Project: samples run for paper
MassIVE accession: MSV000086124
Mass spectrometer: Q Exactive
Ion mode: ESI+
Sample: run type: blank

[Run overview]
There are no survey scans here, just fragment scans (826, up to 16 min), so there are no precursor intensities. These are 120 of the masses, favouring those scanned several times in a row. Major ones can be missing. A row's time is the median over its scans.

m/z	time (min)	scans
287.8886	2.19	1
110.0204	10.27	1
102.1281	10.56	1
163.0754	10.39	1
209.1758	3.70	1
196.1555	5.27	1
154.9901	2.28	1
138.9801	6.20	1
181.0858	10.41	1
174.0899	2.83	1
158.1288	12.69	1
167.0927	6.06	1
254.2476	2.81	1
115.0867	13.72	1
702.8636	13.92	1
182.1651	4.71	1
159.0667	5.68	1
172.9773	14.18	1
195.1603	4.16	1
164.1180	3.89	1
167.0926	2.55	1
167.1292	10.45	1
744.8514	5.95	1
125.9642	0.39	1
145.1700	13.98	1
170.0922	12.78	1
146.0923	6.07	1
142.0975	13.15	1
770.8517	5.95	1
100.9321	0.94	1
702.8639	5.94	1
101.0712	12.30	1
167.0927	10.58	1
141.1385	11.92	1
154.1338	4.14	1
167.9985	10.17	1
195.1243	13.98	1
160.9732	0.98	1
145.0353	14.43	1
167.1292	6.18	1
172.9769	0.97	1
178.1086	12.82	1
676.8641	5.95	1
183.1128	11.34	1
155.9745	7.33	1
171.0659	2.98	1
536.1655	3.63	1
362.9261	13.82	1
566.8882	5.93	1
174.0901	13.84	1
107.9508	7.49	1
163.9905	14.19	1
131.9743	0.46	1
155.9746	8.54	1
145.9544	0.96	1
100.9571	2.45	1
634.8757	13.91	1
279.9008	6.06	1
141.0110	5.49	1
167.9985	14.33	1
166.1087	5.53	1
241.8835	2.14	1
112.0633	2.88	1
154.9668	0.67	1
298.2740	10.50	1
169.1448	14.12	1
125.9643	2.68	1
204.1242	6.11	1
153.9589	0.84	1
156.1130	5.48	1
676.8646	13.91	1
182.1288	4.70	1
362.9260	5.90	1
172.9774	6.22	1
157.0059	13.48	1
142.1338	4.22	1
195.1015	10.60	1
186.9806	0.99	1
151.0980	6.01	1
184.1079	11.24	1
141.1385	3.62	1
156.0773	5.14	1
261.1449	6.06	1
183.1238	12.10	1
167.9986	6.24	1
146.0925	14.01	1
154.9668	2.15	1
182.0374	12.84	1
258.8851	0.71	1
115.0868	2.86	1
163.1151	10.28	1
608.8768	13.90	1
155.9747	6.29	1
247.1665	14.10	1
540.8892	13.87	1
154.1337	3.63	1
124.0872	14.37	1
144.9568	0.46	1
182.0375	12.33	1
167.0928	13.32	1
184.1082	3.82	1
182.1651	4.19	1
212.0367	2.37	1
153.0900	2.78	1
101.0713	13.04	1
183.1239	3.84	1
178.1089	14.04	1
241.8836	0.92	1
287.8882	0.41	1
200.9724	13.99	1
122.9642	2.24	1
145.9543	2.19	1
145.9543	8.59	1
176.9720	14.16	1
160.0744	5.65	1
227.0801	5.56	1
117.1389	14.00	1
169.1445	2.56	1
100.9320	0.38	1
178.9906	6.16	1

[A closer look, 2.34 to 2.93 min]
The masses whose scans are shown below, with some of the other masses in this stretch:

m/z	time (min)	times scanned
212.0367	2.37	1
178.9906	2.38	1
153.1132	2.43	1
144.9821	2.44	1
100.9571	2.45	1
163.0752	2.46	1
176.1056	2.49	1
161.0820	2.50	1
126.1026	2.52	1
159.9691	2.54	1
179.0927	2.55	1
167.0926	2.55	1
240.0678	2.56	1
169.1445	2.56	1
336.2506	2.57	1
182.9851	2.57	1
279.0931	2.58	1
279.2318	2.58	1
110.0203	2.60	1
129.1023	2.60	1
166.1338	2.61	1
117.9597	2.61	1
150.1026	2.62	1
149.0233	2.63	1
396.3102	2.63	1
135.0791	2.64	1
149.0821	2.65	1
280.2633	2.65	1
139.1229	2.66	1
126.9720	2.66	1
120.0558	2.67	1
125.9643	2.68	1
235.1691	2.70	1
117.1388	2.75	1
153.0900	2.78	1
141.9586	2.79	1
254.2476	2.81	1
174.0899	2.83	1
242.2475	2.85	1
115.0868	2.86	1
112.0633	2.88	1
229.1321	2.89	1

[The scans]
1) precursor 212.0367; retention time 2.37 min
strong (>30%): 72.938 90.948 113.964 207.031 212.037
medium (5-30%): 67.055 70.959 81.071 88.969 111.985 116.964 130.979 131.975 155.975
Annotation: Precursor loses C4H8 to 155.975. Formula: undetermined. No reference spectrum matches.

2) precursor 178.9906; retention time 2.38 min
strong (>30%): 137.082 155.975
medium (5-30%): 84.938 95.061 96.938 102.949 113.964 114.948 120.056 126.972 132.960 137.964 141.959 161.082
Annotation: Reads as inorganic or metal-containing ion. Estimated probability 0.80.

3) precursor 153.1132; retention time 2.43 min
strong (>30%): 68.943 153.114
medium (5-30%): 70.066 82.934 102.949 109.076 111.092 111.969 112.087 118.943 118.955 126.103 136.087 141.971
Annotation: Composition C7H13N4+; not identified further.

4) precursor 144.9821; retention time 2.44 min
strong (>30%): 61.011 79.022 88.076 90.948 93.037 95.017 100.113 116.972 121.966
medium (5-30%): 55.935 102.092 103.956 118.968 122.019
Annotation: Formula: undetermined. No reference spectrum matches.

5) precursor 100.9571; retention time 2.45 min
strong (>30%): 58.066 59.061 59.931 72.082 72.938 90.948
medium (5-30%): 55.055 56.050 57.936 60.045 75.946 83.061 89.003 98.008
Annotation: Formula: undetermined. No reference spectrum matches.

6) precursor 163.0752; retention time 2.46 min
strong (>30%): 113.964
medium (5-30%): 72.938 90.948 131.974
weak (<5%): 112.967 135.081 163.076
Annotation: Composition C10H11O2+; not identified further. Some main peaks are unassigned, so the spectrum may be mixed.

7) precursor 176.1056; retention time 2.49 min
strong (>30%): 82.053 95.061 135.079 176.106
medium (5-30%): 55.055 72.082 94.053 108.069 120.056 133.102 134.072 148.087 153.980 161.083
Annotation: By mass alone: 72.082 C4H10N+, 55.055 C4H7+. Formula: undetermined. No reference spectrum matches.

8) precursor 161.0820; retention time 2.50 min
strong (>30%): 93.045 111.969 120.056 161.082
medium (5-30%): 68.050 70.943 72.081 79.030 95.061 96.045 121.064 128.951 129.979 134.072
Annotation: Composition C8H9N4+; not identified further. A better scan would help confirm this. Estimated probability 0.98.
Assigned peaks: 161.082 = C8H9N4+ precursor | 134.072 = C7H8N3+ | 120.056 = C6H6N3+ | 95.061 = C5H7N2+ | 93.045 = C5H5N2+ | 79.030 = C4H3N2+ | 68.050 = C4H6N+

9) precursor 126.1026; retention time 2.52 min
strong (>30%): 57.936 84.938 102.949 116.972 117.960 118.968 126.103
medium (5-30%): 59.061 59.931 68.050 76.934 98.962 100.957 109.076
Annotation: Ion C6H12N3+, likely [M+H]+ of C6H11N3; structure open. Some main peaks are unassigned, so the spectrum may be mixed.

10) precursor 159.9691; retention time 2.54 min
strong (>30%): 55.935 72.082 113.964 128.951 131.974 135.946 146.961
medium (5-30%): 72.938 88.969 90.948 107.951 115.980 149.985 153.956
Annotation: Reads as inorganic or metal-containing ion. Estimated probability 0.80.

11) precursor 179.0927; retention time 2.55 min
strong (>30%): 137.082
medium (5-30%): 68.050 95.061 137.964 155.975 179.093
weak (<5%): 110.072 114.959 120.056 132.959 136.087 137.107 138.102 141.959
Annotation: Ion C8H11N4O+, likely [M+H]+ of C8H10N4O; structure open. Estimated probability 0.83.
Assigned peaks: 179.093 = C8H11N4O+ precursor | 137.082 = C6H9N4+ | 120.056 = C6H6N3+ | 95.061 = C5H7N2+ | 68.050 = C4H6N+

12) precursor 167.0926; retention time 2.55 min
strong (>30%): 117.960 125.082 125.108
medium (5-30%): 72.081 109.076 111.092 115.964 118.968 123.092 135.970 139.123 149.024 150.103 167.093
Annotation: Best ion formula, uncertain: C7H11N4O+. A better scan would help confirm this.

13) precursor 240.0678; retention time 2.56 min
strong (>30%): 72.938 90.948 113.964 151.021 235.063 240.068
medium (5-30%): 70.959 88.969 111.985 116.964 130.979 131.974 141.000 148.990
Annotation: Reads as iron adduct ion (FeC10H18NO2+). Estimated probability 0.92.

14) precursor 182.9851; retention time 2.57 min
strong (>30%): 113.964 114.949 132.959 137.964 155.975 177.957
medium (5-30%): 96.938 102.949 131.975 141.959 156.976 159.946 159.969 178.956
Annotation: Reads as inorganic or metal-containing ion. Estimated probability 0.80.

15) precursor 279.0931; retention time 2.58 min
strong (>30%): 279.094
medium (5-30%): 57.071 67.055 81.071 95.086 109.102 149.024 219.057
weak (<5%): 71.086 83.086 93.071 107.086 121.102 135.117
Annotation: Best ion formula, uncertain: C18H16OP+.

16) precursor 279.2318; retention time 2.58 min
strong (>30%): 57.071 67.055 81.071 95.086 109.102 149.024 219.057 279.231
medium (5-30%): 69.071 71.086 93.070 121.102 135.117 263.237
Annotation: Composition C18H31O2+; not identified further. Estimated probability 1.00.
Assigned peaks: 279.231 = C18H31O2+ precursor | 135.117 = C10H15+ | 121.102 = C9H13+ | 109.102 = C8H13+ | 95.086 = C7H11+ | 93.070 = C7H9+ | 81.071 = C6H9+ | 71.086 = C5H11+ | 69.071 = C5H9+ | 67.055 = C5H7+ | 57.071 = C4H9+

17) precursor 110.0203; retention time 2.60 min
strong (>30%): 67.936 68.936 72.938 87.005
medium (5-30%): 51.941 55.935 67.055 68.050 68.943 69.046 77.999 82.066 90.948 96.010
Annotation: Formula: undetermined. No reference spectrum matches.

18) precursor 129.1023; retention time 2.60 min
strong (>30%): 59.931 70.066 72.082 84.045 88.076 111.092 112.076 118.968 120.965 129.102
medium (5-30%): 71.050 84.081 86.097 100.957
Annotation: Composition C6H13N2O+; not identified further. Estimated probability 1.00.
Assigned peaks: 129.102 = C6H13N2O+ precursor | 112.076 = C6H10NO+ | 111.092 = C6H11N2+ | 88.076 = C4H10NO+ | 86.097 = C5H12N+ | 84.081 = C5H10N+ | 84.045 = C4H6NO+ | 72.082 = C4H10N+ | 71.050 = C4H7O+ | 70.066 = C4H8N+

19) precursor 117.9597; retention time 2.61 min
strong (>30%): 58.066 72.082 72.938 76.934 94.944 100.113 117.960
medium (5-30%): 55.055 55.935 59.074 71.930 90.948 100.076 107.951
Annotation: Reads as inorganic or metal-containing ion. Estimated probability 0.80.

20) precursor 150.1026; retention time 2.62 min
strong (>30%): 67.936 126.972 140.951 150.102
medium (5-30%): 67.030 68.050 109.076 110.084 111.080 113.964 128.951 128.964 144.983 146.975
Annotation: Best ion formula, uncertain: C8H12N3+. The call may need more than this one scan. Some main peaks are unassigned, so the spectrum may be mixed.

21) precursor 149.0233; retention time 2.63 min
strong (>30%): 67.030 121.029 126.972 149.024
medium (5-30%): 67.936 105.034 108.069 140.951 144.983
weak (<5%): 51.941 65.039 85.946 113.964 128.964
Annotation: Precursor loses CO to 121.029. By mass alone: 67.030 C3H3N2+, 65.039 C5H5+. Formula: undetermined. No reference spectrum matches.

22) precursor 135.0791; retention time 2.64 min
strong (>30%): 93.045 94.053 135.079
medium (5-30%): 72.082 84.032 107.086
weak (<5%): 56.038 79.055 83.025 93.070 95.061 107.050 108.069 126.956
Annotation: Best ion formula, uncertain: C9H11O+. The call may need more than this one scan. Some main peaks are unassigned, so the spectrum may be mixed.

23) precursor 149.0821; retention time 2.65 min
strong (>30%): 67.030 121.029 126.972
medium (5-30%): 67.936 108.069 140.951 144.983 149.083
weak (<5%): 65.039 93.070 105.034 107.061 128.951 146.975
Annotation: Best ion formula, uncertain: C7H9N4+. A better scan would help confirm this.

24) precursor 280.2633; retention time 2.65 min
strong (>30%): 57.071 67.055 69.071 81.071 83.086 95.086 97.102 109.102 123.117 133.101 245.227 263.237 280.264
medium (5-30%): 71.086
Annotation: A weak lead: FA 18:2 amide, C18H33NO, [M+H]+. Estimated probability 0.66.
Assigned peaks: 280.264 = C18H34NO+ precursor | 263.237 = C18H31O+ | 245.227 = C18H29+ | 133.101 = C10H13+ | 123.117 = C9H15+ | 109.102 = C8H13+ | 97.102 = C7H13+ | 95.086 = C7H11+ | 83.086 = C6H11+ | 81.071 = C6H9+ | 71.086 = C5H11+ | 69.071 = C5H9+ | 67.055 = C5H7+ | 57.071 = C4H9+

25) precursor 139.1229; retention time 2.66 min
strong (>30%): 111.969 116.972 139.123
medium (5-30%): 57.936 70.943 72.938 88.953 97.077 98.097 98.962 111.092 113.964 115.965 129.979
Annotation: Composition C8H15N2+; not identified further. This ion alone may not settle the call. Some main peaks are unassigned, so the spectrum may be mixed.

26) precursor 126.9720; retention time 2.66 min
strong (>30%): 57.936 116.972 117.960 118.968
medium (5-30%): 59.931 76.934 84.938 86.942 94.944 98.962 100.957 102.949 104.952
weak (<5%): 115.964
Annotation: Reads as inorganic or metal-containing ion. Estimated probability 0.80.

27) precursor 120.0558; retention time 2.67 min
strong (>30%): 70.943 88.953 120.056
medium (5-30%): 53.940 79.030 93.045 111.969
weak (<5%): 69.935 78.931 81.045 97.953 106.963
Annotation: Ion C6H6N3+, likely [M+H]+ of C6H5N3; structure open. Some main peaks are unassigned, so the spectrum may be mixed.

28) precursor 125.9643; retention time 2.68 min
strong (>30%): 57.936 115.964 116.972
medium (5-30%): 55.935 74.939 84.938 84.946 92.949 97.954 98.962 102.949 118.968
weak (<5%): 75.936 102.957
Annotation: Reads as inorganic or metal-containing ion. Estimated probability 0.80.

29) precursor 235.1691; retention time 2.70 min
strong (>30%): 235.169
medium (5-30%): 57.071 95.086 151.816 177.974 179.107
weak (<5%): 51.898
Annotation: [M+H]+ of C15H22O2; a weak lead is 3,5-Ditert-butyl-4-hydroxybenzaldehyde, CC(C)(C)c1cc(C=O)cc(C(C)(C)C)c1O or something close to it. Estimated probability 0.55.
Ranked candidates for C15H22O2 [M+H]+: 3,5-Ditert-butyl-4-hydroxybenzaldehyde, CC(C)(C)c1cc(C=O)cc(C(C)(C)C)c1O (0.41) | 3,5-Di-tert-butylsalicylaldehyde, CC(C)(C)c1cc(C=O)c(O)c(C(C)(C)C)c1 (0.06) | none of these (0.53)
Assigned peaks: 235.169 = C15H23O2+ precursor | 179.107 = C11H15O2+ | 95.086 = C7H11+ | 57.071 = C4H9+

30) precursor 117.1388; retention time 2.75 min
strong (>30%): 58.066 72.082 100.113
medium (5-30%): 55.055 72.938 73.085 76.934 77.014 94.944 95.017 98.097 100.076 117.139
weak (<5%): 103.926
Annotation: Best ion formula, uncertain: C6H17N2+. The call may need more than this one scan. Estimated probability 0.59.
Assigned peaks: 117.139 = C6H17N2+ precursor | 100.113 = C6H14N+ | 72.082 = C4H10N+ | 58.066 = C3H8N+ | 55.055 = C4H7+

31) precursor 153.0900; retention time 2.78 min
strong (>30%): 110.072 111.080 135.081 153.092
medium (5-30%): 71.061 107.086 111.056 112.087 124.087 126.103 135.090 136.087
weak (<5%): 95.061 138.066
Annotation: Ion C9H13O2+, likely [M+H]+ of C9H12O2; structure open. A better scan would help confirm this. Estimated probability 0.80.
Assigned peaks: 153.092 = C9H13O2+ precursor | 135.081 = C9H11O+ | 111.080 = C7H11O+ | 107.086 = C8H11+

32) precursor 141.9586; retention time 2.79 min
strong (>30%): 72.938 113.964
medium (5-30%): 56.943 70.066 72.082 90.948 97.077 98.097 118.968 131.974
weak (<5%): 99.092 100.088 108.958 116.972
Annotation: Reads as inorganic or metal-containing ion. Estimated probability 0.80.

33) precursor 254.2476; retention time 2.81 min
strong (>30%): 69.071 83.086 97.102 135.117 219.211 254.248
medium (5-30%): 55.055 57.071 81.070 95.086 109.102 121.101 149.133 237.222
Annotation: Ion C16H32NO+, likely [M+H]+ of C16H31NO; structure open. Estimated probability 0.75. Class: Fatty Acyls.
Assigned peaks: 254.248 = C16H32NO+ precursor | 237.222 = C16H29O+ | 219.211 = C16H27+ | 135.117 = C10H15+ | 121.101 = C9H13+ | 109.102 = C8H13+ | 97.102 = C7H13+ | 95.086 = C7H11+ | 83.086 = C6H11+ | 81.070 = C6H9+ | 69.071 = C5H9+ | 57.071 = C4H9+ | 55.055 = C4H7+

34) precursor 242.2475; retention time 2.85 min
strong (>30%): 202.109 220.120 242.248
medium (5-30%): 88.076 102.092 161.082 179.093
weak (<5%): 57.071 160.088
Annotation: By mass alone: 88.076 C4H10NO+, 57.071 C4H9+. Formula: undetermined. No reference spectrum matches.

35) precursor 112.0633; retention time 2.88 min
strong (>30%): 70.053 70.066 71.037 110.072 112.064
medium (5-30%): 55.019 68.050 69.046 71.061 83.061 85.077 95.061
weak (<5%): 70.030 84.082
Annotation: Precursor loses C2H2O to 70.053. By mass alone: 71.061 C3H7N2+, 70.066 C4H8N+, 69.046 C3H5N2+, 68.050 C4H6N+, 55.019 C3H3O+. Formula: undetermined. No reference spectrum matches.

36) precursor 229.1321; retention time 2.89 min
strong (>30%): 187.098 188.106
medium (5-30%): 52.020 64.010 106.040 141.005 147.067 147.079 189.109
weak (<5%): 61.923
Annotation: Candidate ion formulas, none certain: C14H17N2O+, score 0.20. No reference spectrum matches.

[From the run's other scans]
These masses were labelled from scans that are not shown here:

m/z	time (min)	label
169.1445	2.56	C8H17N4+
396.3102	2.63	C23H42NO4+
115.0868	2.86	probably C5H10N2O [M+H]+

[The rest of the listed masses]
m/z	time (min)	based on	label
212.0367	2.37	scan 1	not assigned
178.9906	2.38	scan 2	probably an inorganic or metal-containing ion
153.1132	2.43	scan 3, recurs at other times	probably C7H13N4+ (perhaps background, or a peak's tail)
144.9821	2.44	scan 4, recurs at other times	not assigned (perhaps background, or a peak's tail)
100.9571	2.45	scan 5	not assigned
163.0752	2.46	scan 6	probably C10H11O2+ (the spectrum may be mixed)
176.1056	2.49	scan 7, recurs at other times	not assigned (perhaps background, or a peak's tail)
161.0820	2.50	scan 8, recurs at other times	probably C8H9N4+ (perhaps background, or a peak's tail)
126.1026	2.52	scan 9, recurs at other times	probably C6H11N3 [M+H]+ (the spectrum may be mixed) (perhaps background, or a peak's tail)
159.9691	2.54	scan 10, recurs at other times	probably an inorganic or metal-containing ion (perhaps background, or a peak's tail)
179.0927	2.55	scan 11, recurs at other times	probably C8H10N4O [M+H]+ (perhaps background, or a peak's tail)
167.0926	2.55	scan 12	tentatively C7H11N4O+
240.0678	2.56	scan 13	probably an iron adduct ion
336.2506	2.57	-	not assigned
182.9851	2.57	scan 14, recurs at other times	probably an inorganic or metal-containing ion (perhaps background, or a peak's tail)
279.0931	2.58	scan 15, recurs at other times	tentatively C18H16OP+ (perhaps background, or a peak's tail)
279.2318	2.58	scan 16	C18H31O2+
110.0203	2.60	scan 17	not assigned
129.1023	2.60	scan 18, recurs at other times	C6H13N2O+ (perhaps background, or a peak's tail)
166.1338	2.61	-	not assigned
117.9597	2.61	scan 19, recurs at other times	probably an inorganic or metal-containing ion (perhaps background, or a peak's tail)
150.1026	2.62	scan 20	tentatively C8H12N3+ (the spectrum may be mixed)
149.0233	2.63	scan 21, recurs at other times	not assigned (perhaps background, or a peak's tail)
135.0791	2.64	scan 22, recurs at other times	tentatively C9H11O+ (the spectrum may be mixed) (perhaps background, or a peak's tail)
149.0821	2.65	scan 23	tentatively C7H9N4+
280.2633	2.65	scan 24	tentatively FA 18:2 amide, C18H33NO [M+H]+
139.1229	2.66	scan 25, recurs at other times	probably C8H15N2+ (the spectrum may be mixed) (perhaps background, or a peak's tail)
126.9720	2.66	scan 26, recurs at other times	probably an inorganic or metal-containing ion (perhaps background, or a peak's tail)
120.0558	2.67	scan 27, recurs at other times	probably C6H5N3 [M+H]+ (the spectrum may be mixed) (perhaps background, or a peak's tail)
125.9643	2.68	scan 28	probably an inorganic or metal-containing ion
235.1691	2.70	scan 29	tentatively 3,5-Ditert-butyl-4-hydroxybenzaldehyde or an isomer, C15H22O2 [M+H]+, usually a lab contaminant
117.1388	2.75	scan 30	tentatively C6H17N2+
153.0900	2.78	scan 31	probably C9H12O2 [M+H]+
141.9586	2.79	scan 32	probably an inorganic or metal-containing ion
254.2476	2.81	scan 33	probably C16H31NO [M+H]+
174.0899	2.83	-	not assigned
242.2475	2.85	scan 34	not assigned
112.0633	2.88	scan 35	not assigned
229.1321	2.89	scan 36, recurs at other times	not assigned (perhaps background, or a peak's tail)